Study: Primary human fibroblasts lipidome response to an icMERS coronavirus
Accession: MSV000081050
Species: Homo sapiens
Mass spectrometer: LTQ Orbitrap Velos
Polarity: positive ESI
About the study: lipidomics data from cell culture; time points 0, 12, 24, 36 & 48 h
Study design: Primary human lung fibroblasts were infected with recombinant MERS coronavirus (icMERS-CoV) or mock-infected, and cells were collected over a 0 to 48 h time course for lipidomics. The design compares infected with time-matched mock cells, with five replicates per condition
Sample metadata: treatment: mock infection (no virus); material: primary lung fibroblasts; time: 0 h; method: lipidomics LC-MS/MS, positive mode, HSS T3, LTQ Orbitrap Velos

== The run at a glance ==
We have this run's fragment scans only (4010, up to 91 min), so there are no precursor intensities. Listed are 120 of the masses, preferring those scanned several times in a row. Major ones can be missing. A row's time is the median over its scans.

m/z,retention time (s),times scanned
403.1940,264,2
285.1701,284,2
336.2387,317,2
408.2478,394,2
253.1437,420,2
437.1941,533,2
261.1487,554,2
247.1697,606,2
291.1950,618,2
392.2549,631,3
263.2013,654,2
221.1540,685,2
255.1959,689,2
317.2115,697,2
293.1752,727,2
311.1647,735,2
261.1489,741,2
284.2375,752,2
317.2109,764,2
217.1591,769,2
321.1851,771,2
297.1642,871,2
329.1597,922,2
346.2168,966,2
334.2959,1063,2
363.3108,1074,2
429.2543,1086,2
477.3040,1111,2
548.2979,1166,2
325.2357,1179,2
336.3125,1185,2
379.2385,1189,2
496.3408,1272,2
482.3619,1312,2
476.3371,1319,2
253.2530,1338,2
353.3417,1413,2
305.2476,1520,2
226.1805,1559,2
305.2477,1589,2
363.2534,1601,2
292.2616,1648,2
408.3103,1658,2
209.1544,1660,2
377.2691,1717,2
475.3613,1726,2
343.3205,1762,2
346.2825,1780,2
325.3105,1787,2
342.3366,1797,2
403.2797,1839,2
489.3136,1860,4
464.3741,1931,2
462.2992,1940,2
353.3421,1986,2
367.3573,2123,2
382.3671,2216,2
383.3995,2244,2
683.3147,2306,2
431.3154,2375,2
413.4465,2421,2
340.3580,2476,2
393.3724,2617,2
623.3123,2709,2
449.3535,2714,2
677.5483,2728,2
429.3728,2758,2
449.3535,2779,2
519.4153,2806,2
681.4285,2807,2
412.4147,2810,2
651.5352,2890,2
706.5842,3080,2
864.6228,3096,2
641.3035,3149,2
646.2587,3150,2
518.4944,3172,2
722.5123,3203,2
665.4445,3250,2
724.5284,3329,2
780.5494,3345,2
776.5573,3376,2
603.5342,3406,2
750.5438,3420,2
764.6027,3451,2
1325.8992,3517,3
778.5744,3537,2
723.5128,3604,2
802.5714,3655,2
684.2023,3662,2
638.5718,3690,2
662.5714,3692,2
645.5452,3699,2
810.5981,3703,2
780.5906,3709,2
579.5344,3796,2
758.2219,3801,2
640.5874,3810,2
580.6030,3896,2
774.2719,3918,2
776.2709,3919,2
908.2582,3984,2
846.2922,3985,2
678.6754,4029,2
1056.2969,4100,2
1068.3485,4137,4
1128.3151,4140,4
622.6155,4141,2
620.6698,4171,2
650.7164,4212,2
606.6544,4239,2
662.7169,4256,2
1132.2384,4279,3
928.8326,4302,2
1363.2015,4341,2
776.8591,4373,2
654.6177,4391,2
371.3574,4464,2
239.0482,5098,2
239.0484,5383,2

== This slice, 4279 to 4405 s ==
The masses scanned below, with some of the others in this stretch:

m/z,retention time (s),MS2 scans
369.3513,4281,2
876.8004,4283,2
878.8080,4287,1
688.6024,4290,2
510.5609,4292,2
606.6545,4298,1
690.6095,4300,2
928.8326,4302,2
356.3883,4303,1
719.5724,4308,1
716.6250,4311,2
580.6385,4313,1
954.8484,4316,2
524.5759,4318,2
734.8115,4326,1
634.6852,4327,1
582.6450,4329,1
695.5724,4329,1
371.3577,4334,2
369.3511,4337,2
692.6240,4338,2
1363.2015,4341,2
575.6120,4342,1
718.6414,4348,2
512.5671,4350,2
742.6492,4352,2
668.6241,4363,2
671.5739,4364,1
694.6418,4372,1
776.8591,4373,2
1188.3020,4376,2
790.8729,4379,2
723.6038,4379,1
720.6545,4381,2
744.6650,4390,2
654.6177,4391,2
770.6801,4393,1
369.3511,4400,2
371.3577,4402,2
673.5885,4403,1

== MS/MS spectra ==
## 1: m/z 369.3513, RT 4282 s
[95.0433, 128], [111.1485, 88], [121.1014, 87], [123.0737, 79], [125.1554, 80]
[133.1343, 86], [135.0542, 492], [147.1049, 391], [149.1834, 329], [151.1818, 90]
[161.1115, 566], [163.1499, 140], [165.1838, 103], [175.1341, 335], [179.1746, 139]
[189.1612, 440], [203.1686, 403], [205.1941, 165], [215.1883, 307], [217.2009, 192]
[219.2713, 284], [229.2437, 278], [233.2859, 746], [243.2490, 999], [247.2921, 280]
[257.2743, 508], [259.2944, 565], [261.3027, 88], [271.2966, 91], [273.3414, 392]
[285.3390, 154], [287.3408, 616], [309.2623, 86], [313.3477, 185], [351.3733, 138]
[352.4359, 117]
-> Composition C27H45+; not identified further. This scan alone may not settle the call. Some main peaks are unassigned, so the spectrum may be mixed.

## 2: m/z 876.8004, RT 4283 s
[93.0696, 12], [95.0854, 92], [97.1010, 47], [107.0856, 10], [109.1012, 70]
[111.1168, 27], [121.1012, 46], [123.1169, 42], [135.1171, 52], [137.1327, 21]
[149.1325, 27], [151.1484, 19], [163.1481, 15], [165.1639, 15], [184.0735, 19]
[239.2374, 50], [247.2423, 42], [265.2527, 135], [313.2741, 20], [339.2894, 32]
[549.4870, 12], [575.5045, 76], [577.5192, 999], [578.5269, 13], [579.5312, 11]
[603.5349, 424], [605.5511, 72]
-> Level 3: TG 52:2 | C55H102O6 | [M+NH4]+. Only the total of carbons and double bonds is known.
Peak formulas, by exact mass:
- 95.0854 C7H11+
- 97.1010 C7H13+
- 109.1012 C8H13+
- 121.1012 C9H13+
- 123.1169 C9H15+
- 135.1171 C10H15+
- 239.2374 C16H31O+
- 247.2423 C18H31+
- 265.2527 C18H33O+
- 575.5045 C37H67O4+
- 577.5192 C37H69O4+
- 603.5349 C39H71O4+
- 605.5511 C39H73O4+

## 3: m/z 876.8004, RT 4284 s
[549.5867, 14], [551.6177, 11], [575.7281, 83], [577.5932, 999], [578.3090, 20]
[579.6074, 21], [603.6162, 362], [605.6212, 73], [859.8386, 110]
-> Likely formula C55H102O6 ([M+NH4]+, ion C55H106NO6+). Confidence 0.93. Class: Glycerolipids. This scan alone may not settle the call.
Peak formulas, by exact mass:
- 577.5932 C39H77O2+

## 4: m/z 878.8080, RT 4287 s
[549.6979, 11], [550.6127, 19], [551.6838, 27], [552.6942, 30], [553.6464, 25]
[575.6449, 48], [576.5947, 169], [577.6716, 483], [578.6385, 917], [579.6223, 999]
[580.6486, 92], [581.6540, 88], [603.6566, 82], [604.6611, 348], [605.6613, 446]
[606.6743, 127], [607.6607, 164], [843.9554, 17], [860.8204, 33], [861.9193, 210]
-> Tentative composition C55H106NO6+. What was isolated is the M+2 isotope of that ion.

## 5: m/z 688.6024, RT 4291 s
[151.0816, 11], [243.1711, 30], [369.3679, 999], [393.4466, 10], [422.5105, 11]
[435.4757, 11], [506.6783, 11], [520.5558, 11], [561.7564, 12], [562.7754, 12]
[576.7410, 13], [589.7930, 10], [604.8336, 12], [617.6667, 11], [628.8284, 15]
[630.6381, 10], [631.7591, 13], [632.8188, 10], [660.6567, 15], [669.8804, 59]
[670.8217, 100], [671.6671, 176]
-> Tentative composition C47H78NO2+. This scan alone may not settle the call. Some main peaks are unassigned, so the spectrum may be mixed.

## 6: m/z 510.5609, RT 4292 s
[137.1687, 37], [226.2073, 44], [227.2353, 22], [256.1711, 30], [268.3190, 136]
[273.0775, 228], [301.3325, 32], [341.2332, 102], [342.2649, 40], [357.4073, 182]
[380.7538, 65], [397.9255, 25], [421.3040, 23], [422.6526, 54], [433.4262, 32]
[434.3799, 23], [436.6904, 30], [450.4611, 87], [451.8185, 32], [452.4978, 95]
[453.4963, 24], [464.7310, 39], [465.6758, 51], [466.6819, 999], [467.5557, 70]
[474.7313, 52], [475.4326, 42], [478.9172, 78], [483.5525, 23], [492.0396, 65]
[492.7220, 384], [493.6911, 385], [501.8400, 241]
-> Composition C34H72NO+; not identified further. This scan alone may not settle the call.

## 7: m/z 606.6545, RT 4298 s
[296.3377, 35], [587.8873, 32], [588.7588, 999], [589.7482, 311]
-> Reads as inorganic or metal-containing ion. Confidence 0.80.

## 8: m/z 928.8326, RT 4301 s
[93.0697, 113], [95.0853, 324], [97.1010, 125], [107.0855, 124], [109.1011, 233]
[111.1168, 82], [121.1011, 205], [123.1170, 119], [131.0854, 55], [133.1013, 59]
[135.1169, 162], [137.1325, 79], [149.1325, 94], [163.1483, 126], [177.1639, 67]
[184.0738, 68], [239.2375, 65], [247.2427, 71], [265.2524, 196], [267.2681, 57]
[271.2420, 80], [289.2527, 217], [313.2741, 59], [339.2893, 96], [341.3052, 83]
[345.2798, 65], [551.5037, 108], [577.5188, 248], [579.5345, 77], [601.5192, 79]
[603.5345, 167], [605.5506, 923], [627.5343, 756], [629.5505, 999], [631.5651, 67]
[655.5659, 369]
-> Lipid: TG 56:4 (C59H106O6, [M+NH4]+).
Peak formulas, by exact mass:
- 93.0697 C7H9+
- 95.0853 C7H11+
- 97.1010 C7H13+
- 107.0855 C8H11+
- 109.1011 C8H13+
- 111.1168 C8H15+
- 121.1011 C9H13+
- 123.1170 C9H15+
- 131.0854 C10H11+
- 133.1013 C10H13+
- 135.1169 C10H15+
- 137.1325 C10H17+
- 149.1325 C11H17+
- 163.1483 C12H19+
- 177.1639 C13H21+
- 239.2375 C16H31O+
- 247.2427 C18H31+
- 265.2524 C18H33O+
- 267.2681 C18H35O+
- 271.2420 C20H31+
- 289.2527 C20H33O+
- 313.2741 C19H37O3+
- 339.2893 C21H39O3+
- 341.3052 C21H41O3+
- 345.2798 C23H37O2+
- 551.5037 C35H67O4+
- 577.5188 C37H69O4+
- 579.5345 C37H71O4+
- 601.5192 C39H69O4+
- 603.5345 C39H71O4+
- 605.5506 C39H73O4+
- 627.5343 C41H71O4+
- 629.5505 C41H73O4+
- 631.5651 C41H75O4+
- 655.5659 C43H75O4+

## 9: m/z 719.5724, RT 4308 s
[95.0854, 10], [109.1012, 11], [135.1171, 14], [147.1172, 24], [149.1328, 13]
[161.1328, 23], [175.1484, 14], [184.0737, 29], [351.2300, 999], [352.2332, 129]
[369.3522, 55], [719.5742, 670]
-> Probably CE 22:6, C49H76O2, as [M+Na]+. Confidence 0.79.
Peak formulas, by exact mass:
- 369.3522 C27H45+
- 719.5742 C49H76NaO2+ precursor

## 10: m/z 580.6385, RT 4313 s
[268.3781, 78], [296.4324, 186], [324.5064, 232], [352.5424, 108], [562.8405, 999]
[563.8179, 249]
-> Reads as inorganic or metal-containing ion. This scan alone may not settle the call. Confidence 0.78.

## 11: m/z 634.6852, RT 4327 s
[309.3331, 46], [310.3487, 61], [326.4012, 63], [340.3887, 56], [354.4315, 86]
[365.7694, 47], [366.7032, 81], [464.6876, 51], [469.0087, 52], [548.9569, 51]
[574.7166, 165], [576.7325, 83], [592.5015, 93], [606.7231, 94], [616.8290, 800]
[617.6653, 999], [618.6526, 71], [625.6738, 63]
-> Reads as inorganic or metal-containing ion. Confidence 0.65.

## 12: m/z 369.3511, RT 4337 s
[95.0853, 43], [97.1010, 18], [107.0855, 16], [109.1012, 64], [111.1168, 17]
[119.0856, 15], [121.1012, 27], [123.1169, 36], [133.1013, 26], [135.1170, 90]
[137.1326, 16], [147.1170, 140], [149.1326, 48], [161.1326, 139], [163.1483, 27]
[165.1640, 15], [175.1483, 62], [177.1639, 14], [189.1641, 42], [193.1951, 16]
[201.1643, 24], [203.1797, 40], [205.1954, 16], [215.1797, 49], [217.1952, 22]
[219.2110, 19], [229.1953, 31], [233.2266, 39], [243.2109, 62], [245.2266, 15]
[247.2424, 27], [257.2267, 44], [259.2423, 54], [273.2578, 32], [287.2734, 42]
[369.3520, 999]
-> Composition C27H45+; not identified further. Confidence 1.00. Class: Steroids and steroid derivatives.
Peak formulas, by exact mass:
- 95.0853 C7H11+
- 97.1010 C7H13+
- 107.0855 C8H11+
- 109.1012 C8H13+
- 111.1168 C8H15+
- 119.0856 C9H11+
- 121.1012 C9H13+
- 123.1169 C9H15+
- 133.1013 C10H13+
- 135.1170 C10H15+
- 137.1326 C10H17+
- 147.1170 C11H15+
- 149.1326 C11H17+
- 161.1326 C12H17+
- 163.1483 C12H19+
- 165.1640 C12H21+
- 175.1483 C13H19+
- 177.1639 C13H21+
- 189.1641 C14H21+
- 193.1951 C14H25+
- 201.1643 C15H21+
- 203.1797 C15H23+
- 205.1954 C15H25+
- 215.1797 C16H23+
- 217.1952 C16H25+
- 219.2110 C16H27+
- 229.1953 C17H25+
- 233.2266 C17H29+
- 243.2109 C18H27+
- 245.2266 C18H29+
- 247.2424 C18H31+
- 257.2267 C19H29+
- 259.2423 C19H31+
- 273.2578 C20H33+
- 287.2734 C21H35+
- 369.3520 C27H45+ precursor

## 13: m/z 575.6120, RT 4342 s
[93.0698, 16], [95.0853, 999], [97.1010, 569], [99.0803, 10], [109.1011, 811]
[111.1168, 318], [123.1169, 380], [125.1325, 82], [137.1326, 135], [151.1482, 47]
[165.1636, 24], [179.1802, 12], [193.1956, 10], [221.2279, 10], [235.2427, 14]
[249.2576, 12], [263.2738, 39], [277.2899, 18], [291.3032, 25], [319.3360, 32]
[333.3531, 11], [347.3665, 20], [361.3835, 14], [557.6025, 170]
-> Likely formula C40H78O ([M+H]+, ion C40H79O+). Confidence 0.86.
Peak formulas, by exact mass:
- 95.0853 C7H11+
- 97.1010 C7H13+
- 109.1011 C8H13+
- 111.1168 C8H15+
- 123.1169 C9H15+
- 125.1325 C9H17+
- 137.1326 C10H17+
- 151.1482 C11H19+
- 557.6025 C40H77+
Possible structures for C40H78O [M+H]+ (probability):
- C=C(CCCC(C)CCCC(C)CCCC(C)C)C(CO)CC=C(C)CCCC(C)CCCC(C)CCCC(C)C, p=0.04
- CC(=CCC(O)C=C(C)CCCC(C)CCCC(C)CCCC(C)C)CCCC(C)CCCC(C)CCCC(C)C, p=0.04
- CCCCCCCCC=CCCCCCCCCCCCCCCCCCCCCCCCCCCCCC(C)=O (in silico), p=0.03
- none of these, p=0.89

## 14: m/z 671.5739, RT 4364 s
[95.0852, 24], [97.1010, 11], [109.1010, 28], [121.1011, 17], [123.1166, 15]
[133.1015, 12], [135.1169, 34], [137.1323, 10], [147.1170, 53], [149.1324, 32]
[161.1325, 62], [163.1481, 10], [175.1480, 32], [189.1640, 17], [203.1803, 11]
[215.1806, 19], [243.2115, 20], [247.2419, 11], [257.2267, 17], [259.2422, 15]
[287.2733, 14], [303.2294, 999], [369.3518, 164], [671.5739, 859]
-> [M+Na]+ of C45H76O2. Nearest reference: CE 18:2; the fit is partial. Belongs to cholesteryl ester.
Peak formulas, by exact mass:
- 121.1011 C9H13+
- 161.1325 C12H17+
- 259.2422 C19H31+
- 303.2294 C18H32NaO2+
- 369.3518 C27H45+
- 671.5739 C45H76NaO2+ precursor

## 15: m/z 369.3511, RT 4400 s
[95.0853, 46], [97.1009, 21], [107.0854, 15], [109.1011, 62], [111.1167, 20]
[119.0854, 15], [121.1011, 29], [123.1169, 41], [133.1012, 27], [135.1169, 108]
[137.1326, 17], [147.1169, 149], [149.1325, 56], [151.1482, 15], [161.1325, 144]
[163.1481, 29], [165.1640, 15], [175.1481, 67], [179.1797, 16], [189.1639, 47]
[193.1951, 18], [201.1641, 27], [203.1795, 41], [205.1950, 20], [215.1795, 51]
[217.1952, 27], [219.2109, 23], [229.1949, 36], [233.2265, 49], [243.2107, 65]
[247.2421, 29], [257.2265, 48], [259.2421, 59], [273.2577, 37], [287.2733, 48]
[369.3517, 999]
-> Composition C27H45+; not identified further. Confidence 1.00.
Peak formulas, by exact mass:
- 95.0853 C7H11+
- 97.1009 C7H13+
- 107.0854 C8H11+
- 109.1011 C8H13+
- 111.1167 C8H15+
- 119.0854 C9H11+
- 121.1011 C9H13+
- 123.1169 C9H15+
- 133.1012 C10H13+
- 135.1169 C10H15+
- 137.1326 C10H17+
- 147.1169 C11H15+
- 149.1325 C11H17+
- 151.1482 C11H19+
- 161.1325 C12H17+
- 163.1481 C12H19+
- 165.1640 C12H21+
- 175.1481 C13H19+
- 179.1797 C13H23+
- 189.1639 C14H21+
- 193.1951 C14H25+
- 201.1641 C15H21+
- 203.1795 C15H23+
- 205.1950 C15H25+
- 215.1795 C16H23+
- 217.1952 C16H25+
- 219.2109 C16H27+
- 229.1949 C17H25+
- 233.2265 C17H29+
- 243.2107 C18H27+
- 247.2421 C18H31+
- 257.2265 C19H29+
- 259.2421 C19H31+
- 273.2577 C20H33+
- 287.2733 C21H35+
- 369.3517 C27H45+ precursor

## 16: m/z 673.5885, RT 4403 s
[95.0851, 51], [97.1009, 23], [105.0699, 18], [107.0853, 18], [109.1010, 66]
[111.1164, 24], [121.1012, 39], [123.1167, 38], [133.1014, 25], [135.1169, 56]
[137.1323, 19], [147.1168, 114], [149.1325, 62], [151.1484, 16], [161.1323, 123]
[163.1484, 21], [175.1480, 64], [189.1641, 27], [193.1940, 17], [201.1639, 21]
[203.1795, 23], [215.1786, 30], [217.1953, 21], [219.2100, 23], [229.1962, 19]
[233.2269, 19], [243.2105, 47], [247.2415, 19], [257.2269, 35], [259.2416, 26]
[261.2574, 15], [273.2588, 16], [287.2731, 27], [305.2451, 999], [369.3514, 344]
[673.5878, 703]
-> Likely formula C45H78O2 ([M+Na]+, ion C45H78NaO2+). Confidence 0.97. Class: Steroids and steroid derivatives.
Peak formulas, by exact mass:
- 95.0851 C7H11+
- 109.1010 C8H13+
- 135.1169 C10H15+
- 147.1168 C11H15+
- 149.1325 C11H17+
- 161.1323 C12H17+
- 175.1480 C13H19+
- 243.2105 C18H27+
- 305.2451 C18H34NaO2+
- 369.3514 C27H45+
- 673.5878 C45H78NaO2+ precursor

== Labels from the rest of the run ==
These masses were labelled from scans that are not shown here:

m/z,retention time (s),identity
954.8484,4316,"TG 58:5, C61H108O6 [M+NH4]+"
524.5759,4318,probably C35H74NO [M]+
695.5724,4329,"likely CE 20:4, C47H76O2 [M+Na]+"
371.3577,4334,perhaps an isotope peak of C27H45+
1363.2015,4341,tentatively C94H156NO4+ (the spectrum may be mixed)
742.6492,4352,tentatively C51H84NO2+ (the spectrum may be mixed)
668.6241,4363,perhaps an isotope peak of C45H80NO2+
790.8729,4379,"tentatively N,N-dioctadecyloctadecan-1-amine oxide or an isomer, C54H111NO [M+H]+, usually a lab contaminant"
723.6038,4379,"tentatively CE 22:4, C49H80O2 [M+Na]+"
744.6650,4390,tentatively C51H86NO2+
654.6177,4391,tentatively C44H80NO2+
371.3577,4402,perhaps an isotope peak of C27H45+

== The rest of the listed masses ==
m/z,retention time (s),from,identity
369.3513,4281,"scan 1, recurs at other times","probably C27H45+ (the spectrum may be mixed) (perhaps background, or a peak's tail)"
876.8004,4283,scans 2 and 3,"TG 52:2, C55H102O6 [M+NH4]+"
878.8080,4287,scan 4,perhaps an isotope peak of C55H106NO6+
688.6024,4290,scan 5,tentatively C47H78NO2+ (the spectrum may be mixed)
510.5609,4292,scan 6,probably C34H72NO+
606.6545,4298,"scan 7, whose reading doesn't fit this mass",unknown
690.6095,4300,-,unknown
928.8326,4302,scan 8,"TG 56:4, C59H106O6 [M+NH4]+"
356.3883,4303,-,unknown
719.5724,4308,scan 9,"likely CE 22:6, C49H76O2 [M+Na]+"
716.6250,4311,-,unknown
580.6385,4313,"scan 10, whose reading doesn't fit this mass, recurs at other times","unknown (perhaps background, or a peak's tail)"
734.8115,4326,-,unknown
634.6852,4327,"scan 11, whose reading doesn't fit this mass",unknown
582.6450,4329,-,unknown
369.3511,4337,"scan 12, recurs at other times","C27H45+ (perhaps background, or a peak's tail)"
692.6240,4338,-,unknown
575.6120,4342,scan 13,probably C40H78O [M+H]+
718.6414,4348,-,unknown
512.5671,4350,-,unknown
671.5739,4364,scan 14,"tentatively CE 18:2 or an isomer, C45H76O2 [M+Na]+"
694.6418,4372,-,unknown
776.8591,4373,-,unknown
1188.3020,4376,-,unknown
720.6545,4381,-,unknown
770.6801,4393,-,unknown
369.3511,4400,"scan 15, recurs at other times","C27H45+ (perhaps background, or a peak's tail)"
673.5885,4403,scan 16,probably C45H78O2 [M+Na]+